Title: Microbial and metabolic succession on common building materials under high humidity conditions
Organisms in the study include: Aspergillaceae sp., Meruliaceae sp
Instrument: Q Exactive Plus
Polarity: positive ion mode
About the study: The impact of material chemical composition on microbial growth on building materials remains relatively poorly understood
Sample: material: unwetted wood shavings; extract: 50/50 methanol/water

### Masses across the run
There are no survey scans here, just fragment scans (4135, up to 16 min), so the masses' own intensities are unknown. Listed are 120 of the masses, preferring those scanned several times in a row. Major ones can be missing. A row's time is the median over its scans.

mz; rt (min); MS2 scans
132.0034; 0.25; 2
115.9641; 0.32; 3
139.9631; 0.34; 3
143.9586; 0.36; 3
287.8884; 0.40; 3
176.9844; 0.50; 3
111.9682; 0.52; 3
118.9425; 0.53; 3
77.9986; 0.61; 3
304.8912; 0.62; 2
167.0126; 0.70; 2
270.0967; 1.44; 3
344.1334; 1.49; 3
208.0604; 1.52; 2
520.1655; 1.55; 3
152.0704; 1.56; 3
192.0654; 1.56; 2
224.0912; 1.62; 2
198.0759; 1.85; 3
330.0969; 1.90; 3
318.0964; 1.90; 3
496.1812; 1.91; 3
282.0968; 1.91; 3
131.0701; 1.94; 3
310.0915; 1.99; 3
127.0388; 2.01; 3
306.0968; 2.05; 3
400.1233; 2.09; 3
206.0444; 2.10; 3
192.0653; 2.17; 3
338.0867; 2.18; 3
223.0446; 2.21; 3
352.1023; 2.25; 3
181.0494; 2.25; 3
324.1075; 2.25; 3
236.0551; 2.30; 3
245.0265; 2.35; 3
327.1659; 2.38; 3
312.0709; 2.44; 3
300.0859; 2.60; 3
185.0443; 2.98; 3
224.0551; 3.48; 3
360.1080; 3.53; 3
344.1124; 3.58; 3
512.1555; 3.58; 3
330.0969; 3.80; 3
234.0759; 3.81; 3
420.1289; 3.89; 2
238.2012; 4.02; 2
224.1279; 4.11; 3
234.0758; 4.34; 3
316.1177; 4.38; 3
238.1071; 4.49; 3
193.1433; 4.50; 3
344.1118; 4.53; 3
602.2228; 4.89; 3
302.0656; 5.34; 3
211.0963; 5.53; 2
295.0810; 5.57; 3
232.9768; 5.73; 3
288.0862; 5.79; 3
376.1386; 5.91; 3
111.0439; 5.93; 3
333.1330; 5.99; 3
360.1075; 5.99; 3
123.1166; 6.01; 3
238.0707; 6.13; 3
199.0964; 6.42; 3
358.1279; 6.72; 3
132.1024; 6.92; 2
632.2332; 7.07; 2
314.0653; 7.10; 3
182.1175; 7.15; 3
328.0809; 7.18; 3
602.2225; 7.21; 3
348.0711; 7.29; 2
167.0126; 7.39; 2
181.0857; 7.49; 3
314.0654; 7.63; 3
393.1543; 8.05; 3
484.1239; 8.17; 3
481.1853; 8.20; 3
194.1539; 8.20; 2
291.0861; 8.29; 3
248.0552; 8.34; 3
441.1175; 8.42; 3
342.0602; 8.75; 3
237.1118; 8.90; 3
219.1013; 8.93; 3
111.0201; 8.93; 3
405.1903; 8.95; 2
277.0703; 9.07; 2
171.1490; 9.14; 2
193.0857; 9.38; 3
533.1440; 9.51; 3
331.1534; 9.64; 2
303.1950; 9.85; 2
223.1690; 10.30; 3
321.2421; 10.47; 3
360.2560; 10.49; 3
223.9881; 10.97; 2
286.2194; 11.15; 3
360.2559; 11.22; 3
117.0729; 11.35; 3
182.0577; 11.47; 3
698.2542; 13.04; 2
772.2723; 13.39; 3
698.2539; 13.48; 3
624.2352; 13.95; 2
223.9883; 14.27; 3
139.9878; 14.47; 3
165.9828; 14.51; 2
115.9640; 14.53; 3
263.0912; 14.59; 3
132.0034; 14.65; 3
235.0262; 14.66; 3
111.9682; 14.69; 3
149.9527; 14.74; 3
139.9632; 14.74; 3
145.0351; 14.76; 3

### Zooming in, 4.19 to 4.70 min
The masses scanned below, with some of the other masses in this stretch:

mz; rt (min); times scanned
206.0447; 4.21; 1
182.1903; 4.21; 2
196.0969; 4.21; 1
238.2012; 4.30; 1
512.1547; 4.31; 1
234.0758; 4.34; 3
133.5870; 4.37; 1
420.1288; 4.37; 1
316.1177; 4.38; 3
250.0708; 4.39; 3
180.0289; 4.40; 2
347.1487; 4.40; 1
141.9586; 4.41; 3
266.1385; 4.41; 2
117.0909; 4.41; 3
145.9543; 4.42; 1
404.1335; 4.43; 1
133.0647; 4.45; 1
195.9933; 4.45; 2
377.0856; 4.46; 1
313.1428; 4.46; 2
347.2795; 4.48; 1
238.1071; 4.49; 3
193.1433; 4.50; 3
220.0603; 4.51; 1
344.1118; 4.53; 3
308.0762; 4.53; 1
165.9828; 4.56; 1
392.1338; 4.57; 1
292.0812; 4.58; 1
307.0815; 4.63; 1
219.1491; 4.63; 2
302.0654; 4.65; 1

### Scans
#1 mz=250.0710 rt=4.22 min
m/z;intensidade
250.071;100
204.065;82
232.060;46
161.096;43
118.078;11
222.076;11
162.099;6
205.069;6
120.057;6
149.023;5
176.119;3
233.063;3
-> C12H12NO5+; most likely C12H11NO5 as [M+H]+. No structure assigned. Estimated probability 0.87.
Fragment ions:
250.071 = C12H12NO5+ (precursor)
232.060 = C12H10NO4+ (H2O lost)
222.076 = C11H12NO4+ (CO lost)
204.065 = C11H10NO3+ (CH2O2 lost)
149.023 = C8H5O3+
118.078 = C9H10+•

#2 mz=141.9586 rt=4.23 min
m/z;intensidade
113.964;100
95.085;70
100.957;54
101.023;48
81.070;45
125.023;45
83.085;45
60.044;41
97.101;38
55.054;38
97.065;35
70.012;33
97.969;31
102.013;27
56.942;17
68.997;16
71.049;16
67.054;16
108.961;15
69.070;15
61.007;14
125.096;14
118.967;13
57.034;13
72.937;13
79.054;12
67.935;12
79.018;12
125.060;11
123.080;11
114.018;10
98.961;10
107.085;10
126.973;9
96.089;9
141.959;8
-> Probably not a sample metabolite as such: iron adduct ion, FeC3H4NO2+. Estimated probability 0.97.

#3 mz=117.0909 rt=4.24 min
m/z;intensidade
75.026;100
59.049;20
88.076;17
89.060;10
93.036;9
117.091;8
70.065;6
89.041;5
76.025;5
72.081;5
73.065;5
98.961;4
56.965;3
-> The ion is C6H13O2+. This scan alone may not settle the call. Much of the strong signal is not assigned to this ion.

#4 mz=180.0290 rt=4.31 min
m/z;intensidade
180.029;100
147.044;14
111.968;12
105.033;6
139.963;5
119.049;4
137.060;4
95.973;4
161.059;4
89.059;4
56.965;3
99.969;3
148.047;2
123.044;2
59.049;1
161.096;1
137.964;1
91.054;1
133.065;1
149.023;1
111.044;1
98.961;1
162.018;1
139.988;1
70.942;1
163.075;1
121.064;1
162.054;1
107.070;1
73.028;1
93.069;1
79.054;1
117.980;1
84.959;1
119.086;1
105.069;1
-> Not annotated.

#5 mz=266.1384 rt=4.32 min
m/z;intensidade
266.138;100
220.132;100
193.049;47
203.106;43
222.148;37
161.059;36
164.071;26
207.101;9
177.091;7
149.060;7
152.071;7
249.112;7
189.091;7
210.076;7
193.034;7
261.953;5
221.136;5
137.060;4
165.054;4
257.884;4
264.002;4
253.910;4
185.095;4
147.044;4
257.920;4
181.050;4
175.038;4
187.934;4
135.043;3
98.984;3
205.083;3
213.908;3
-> The ion is C14H20NO4+. Estimated probability 1.00. Class: Carboxylic acids and derivatives.
Fragment ions:
266.138 = C14H20NO4+ (precursor)
249.112 = C14H17O4+ (NH3 lost)
222.148 = C13H20NO2+ (CO2 lost)
220.132 = C13H18NO2+ (CH2O2 lost)
210.076 = C10H12NO4+ (C4H8 lost)
207.101 = C12H15O3+ (C2H5NO lost)
203.106 = C13H15O2+ (CH5NO2 lost)
193.049 = C10H9O4+ (C4H11N lost)
189.091 = C12H13O2+ (C2H7NO2 lost)
177.091 = C11H13O2+ (C3H7NO2 lost)
165.054 = C9H9O3+
164.071 = C9H10NO2+
161.059 = C10H9O2+
152.071 = C8H10NO2+
149.060 = C9H9O2+
137.060 = C8H9O2+

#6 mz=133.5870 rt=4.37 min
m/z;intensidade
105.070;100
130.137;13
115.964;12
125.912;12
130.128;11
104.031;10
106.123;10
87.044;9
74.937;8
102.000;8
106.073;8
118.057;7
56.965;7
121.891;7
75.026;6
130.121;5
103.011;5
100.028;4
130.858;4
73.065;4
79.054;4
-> Not annotated.

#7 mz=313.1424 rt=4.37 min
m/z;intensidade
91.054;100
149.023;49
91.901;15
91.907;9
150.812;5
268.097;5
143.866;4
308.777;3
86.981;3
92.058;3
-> Likely Benzyl butyl phthalate, CCCCOC(=O)c1ccccc1C(=O)OCc1ccccc1 or a close isomer (C19H20O4, [M+H]+). Estimated probability 0.85. Class: Benzene and substituted derivatives.
Candidates for C19H20O4 [M+H]+, with the chance of each:
Benzyl butyl phthalate, CCCCOC(=O)c1ccccc1C(=O)OCc1ccccc1, p=27%
1-O-benzyl 2-O-(2-methylpropyl) benzene-1,2-dicarboxylate, CC(C)COC(=O)c1ccccc1C(=O)OCc1ccccc1, p=3%
other, p=70%
Fragment ions:
149.023 = C8H5O3+
91.054 = C7H7+

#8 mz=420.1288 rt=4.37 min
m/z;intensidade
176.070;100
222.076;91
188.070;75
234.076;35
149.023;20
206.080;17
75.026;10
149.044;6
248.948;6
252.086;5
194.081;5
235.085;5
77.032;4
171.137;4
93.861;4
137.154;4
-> Ion formula probably C20H22NO9+. Estimated probability 0.51.
Fragment ions:
252.086 = C12H14NO5+
234.076 = C12H12NO4+
222.076 = C11H12NO4+
206.080 = C11H12NO3+
194.081 = C10H12NO3+
188.070 = C11H10NO2+
176.070 = C10H10NO2+
149.044 = C5H9O5+
149.023 = C8H5O3+

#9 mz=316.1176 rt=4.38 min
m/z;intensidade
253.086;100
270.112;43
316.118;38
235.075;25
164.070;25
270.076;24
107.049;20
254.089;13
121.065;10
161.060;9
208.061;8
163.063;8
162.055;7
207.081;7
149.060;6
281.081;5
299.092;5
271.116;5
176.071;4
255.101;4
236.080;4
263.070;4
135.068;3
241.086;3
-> [M+H]+ of C17H17NO5; a weak lead is O=C(O)C1Cc2cc(O)c(O)cc2C(Cc2ccc(O)cc2)N1 or something close to it. Estimated probability 0.51. Class: Isoquinolines and derivatives.
Candidates for C17H17NO5 [M+H]+, with the chance of each:
O=C(O)C1Cc2cc(O)c(O)cc2C(Cc2ccc(O)cc2)N1, p=24%
O=C(O)C1(Cc2ccc(O)cc2)NCCc2cc(O)c(O)cc21 (in silico), p=4%
other, p=72%
Fragment ions:
316.118 = C17H18NO5+ (precursor)
299.092 = C17H15O5+ (NH3 lost)
281.081 = C17H13O4+ (H2O + NH3 lost)
270.112 = C16H16NO3+ (CH2O2 lost)
270.076 = C15H12NO4+ (C2H6O lost)
255.101 = C16H15O3+ (CH3NO2 lost)
253.086 = C16H13O3+ (CH5NO2 lost)
235.075 = C16H11O2+
208.061 = C10H10NO4+
207.081 = C15H11O+
176.071 = C10H10NO2+
164.070 = C9H10NO2+
162.055 = C9H8NO2+
161.060 = C10H9O2+
149.060 = C9H9O2+
121.065 = C8H9O+
107.049 = C7H7O+

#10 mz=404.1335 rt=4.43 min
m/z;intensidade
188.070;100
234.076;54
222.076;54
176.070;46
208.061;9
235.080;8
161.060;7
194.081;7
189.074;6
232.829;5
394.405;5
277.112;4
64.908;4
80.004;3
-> Formula only (level 4): ion C20H22NO8+; adduct uncertain.
Fragment ions:
234.076 = C12H12NO4+
222.076 = C11H12NO4+
208.061 = C10H10NO4+
194.081 = C10H12NO3+
188.070 = C11H10NO2+
176.070 = C10H10NO2+
161.060 = C10H9O2+

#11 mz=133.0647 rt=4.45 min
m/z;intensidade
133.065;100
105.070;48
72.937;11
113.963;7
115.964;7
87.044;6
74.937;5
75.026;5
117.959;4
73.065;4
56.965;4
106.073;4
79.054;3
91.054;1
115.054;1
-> The ion is C9H9O+. Estimated probability 1.00.
Fragment ions:
133.065 = C9H9O+ (precursor)
105.070 = C8H9+ (CO lost)
79.054 = C6H7+ (C3H2O lost)

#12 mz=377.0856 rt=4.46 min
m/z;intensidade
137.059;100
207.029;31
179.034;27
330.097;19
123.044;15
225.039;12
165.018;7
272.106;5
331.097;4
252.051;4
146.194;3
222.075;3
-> Fragments with one fitting formula: 123.044 C7H7O2+. Candidate ion formulas, none certain: C17H14N4NaO5+, score 0.08.

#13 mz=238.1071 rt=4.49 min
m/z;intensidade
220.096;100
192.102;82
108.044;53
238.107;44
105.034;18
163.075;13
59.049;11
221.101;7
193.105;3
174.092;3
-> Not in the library, but it fragments like DIBOA (O=C1C(O)Oc2ccccc2N1O) offset by +56.0626 = +C4H8. Likely C12H15NO4, observed as [M+H]+. The scaffold is a hypothesis.
Fragment ions:
238.107 = C12H16NO4+ (precursor)
220.096 = C12H14NO3+ (H2O lost)
192.102 = C11H14NO2+ (CH2O2 lost)
174.092 = C11H12NO+ (CH2O2 + H2O lost)
108.044 = C6H6NO+

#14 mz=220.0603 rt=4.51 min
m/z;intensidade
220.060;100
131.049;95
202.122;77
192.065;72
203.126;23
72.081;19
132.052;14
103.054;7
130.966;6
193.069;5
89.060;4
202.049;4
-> Ion formula probably C11H10NO4+. Estimated probability 0.65.
Fragment ions:
220.060 = C11H10NO4+ (precursor)
202.049 = C11H8NO3+ (H2O lost)
192.065 = C10H10NO3+ (CO lost)
131.049 = C9H7O+ (C2H3NO3 lost)
103.054 = C8H7+

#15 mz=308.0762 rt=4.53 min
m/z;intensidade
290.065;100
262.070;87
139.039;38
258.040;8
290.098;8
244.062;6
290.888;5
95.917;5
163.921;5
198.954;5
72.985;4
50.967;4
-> C14H14NO7+; most likely C14H13NO7 as [M+H]+. No structure assigned. Estimated probability 0.99.
Candidates for C14H13NO7 [M+H]+, with the chance of each:
Narciclasine, O=C1NC2C(=CC(O)C(O)C2O)c2cc3c(c(O)c21)OCO3, p=15%
O=c1[nH]c2c(c3cc4c(c(O)c13)OCO4)C(O)C(O)C(O)C2, p=5%
other, p=80%
Fragment ions:
290.065 = C14H12NO6+ (H2O lost)
262.070 = C13H12NO5+ (CH2O2 lost)
258.040 = C13H8NO5+
139.039 = C7H7O3+

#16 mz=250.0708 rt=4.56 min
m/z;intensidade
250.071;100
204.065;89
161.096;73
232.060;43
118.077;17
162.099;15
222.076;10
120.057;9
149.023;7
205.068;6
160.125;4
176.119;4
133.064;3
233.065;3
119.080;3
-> C12H12NO5+; most likely C12H11NO5 as [M+H]+. No structure assigned. Estimated probability 0.87.
Fragment ions:
250.071 = C12H12NO5+ (precursor)
232.060 = C12H10NO4+ (H2O lost)
222.076 = C11H12NO4+ (CO lost)
204.065 = C11H10NO3+ (CH2O2 lost)
149.023 = C8H5O3+
120.057 = C8H8O+•
118.077 = C9H10+•

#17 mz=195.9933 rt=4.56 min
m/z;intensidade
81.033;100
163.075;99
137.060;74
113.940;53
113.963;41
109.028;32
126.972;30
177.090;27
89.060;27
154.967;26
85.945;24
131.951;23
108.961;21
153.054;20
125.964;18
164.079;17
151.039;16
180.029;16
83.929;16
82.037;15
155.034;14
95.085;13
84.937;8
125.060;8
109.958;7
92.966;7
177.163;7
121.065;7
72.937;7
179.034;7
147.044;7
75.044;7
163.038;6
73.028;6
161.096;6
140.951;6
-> No annotation.

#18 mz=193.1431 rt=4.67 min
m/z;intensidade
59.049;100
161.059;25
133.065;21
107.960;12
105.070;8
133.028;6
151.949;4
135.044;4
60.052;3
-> C9H21O4+; most likely C9H20O4 as [M+H]+. No structure assigned. Estimated probability 0.95. Class: Organooxygen compounds.
Candidates for C9H20O4 [M+H]+, with the chance of each:
2-[2-(2-hydroxypropoxy)propoxy]propan-1-ol, CC(O)COC(C)COC(C)CO, p=26%
3-[3-(3-hydroxypropoxy)propoxy]propan-1-ol, OCCCOCCCOCCCO, p=3%
other, p=71%
Fragment ions:
105.070 = C8H9+
59.049 = C3H7O+

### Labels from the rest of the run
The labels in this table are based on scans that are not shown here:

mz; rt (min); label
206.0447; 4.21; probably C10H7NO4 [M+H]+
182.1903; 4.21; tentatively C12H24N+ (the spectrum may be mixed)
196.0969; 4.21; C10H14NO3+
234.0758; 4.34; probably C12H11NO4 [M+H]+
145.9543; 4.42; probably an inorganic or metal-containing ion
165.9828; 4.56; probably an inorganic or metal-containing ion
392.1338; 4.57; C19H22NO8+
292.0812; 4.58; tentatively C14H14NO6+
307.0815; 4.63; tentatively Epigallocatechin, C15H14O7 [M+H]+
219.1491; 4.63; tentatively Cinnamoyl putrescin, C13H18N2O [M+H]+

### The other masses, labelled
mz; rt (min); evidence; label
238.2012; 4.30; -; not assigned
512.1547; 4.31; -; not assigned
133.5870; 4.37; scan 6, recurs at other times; not assigned (perhaps background, or a peak's tail)
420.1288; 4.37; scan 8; tentatively C20H22NO9+
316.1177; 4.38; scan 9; tentatively O=C(O)C1Cc2cc(O)c(O)cc2C(Cc2ccc(O)cc2)N1 or an isomer, C17H17NO5 [M+H]+
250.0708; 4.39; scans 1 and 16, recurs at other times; probably C12H11NO5 [M+H]+ (perhaps background, or a peak's tail)
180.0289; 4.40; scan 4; not assigned
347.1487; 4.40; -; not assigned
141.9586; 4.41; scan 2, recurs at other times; probably an iron adduct ion (perhaps background, or a peak's tail)
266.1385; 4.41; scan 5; C14H20NO4+
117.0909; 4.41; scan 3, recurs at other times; probably C6H13O2+ (the spectrum may be mixed) (perhaps background, or a peak's tail)
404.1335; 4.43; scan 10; C20H22NO8+
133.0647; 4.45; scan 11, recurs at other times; C9H9O+ (perhaps background, or a peak's tail)
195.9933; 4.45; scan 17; not assigned
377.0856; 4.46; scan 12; not assigned
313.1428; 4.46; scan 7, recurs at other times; likely Benzyl butyl phthalate or an isomer, C19H20O4 [M+H]+, usually a lab contaminant (perhaps background, or a peak's tail)
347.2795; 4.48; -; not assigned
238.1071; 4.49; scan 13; probably C12H15NO4 [M+H]+
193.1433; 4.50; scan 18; probably C9H20O4 [M+H]+
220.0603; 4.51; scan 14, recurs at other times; tentatively C11H10NO4+ (perhaps background, or a peak's tail)
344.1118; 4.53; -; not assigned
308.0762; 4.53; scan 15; probably C14H13NO7 [M+H]+
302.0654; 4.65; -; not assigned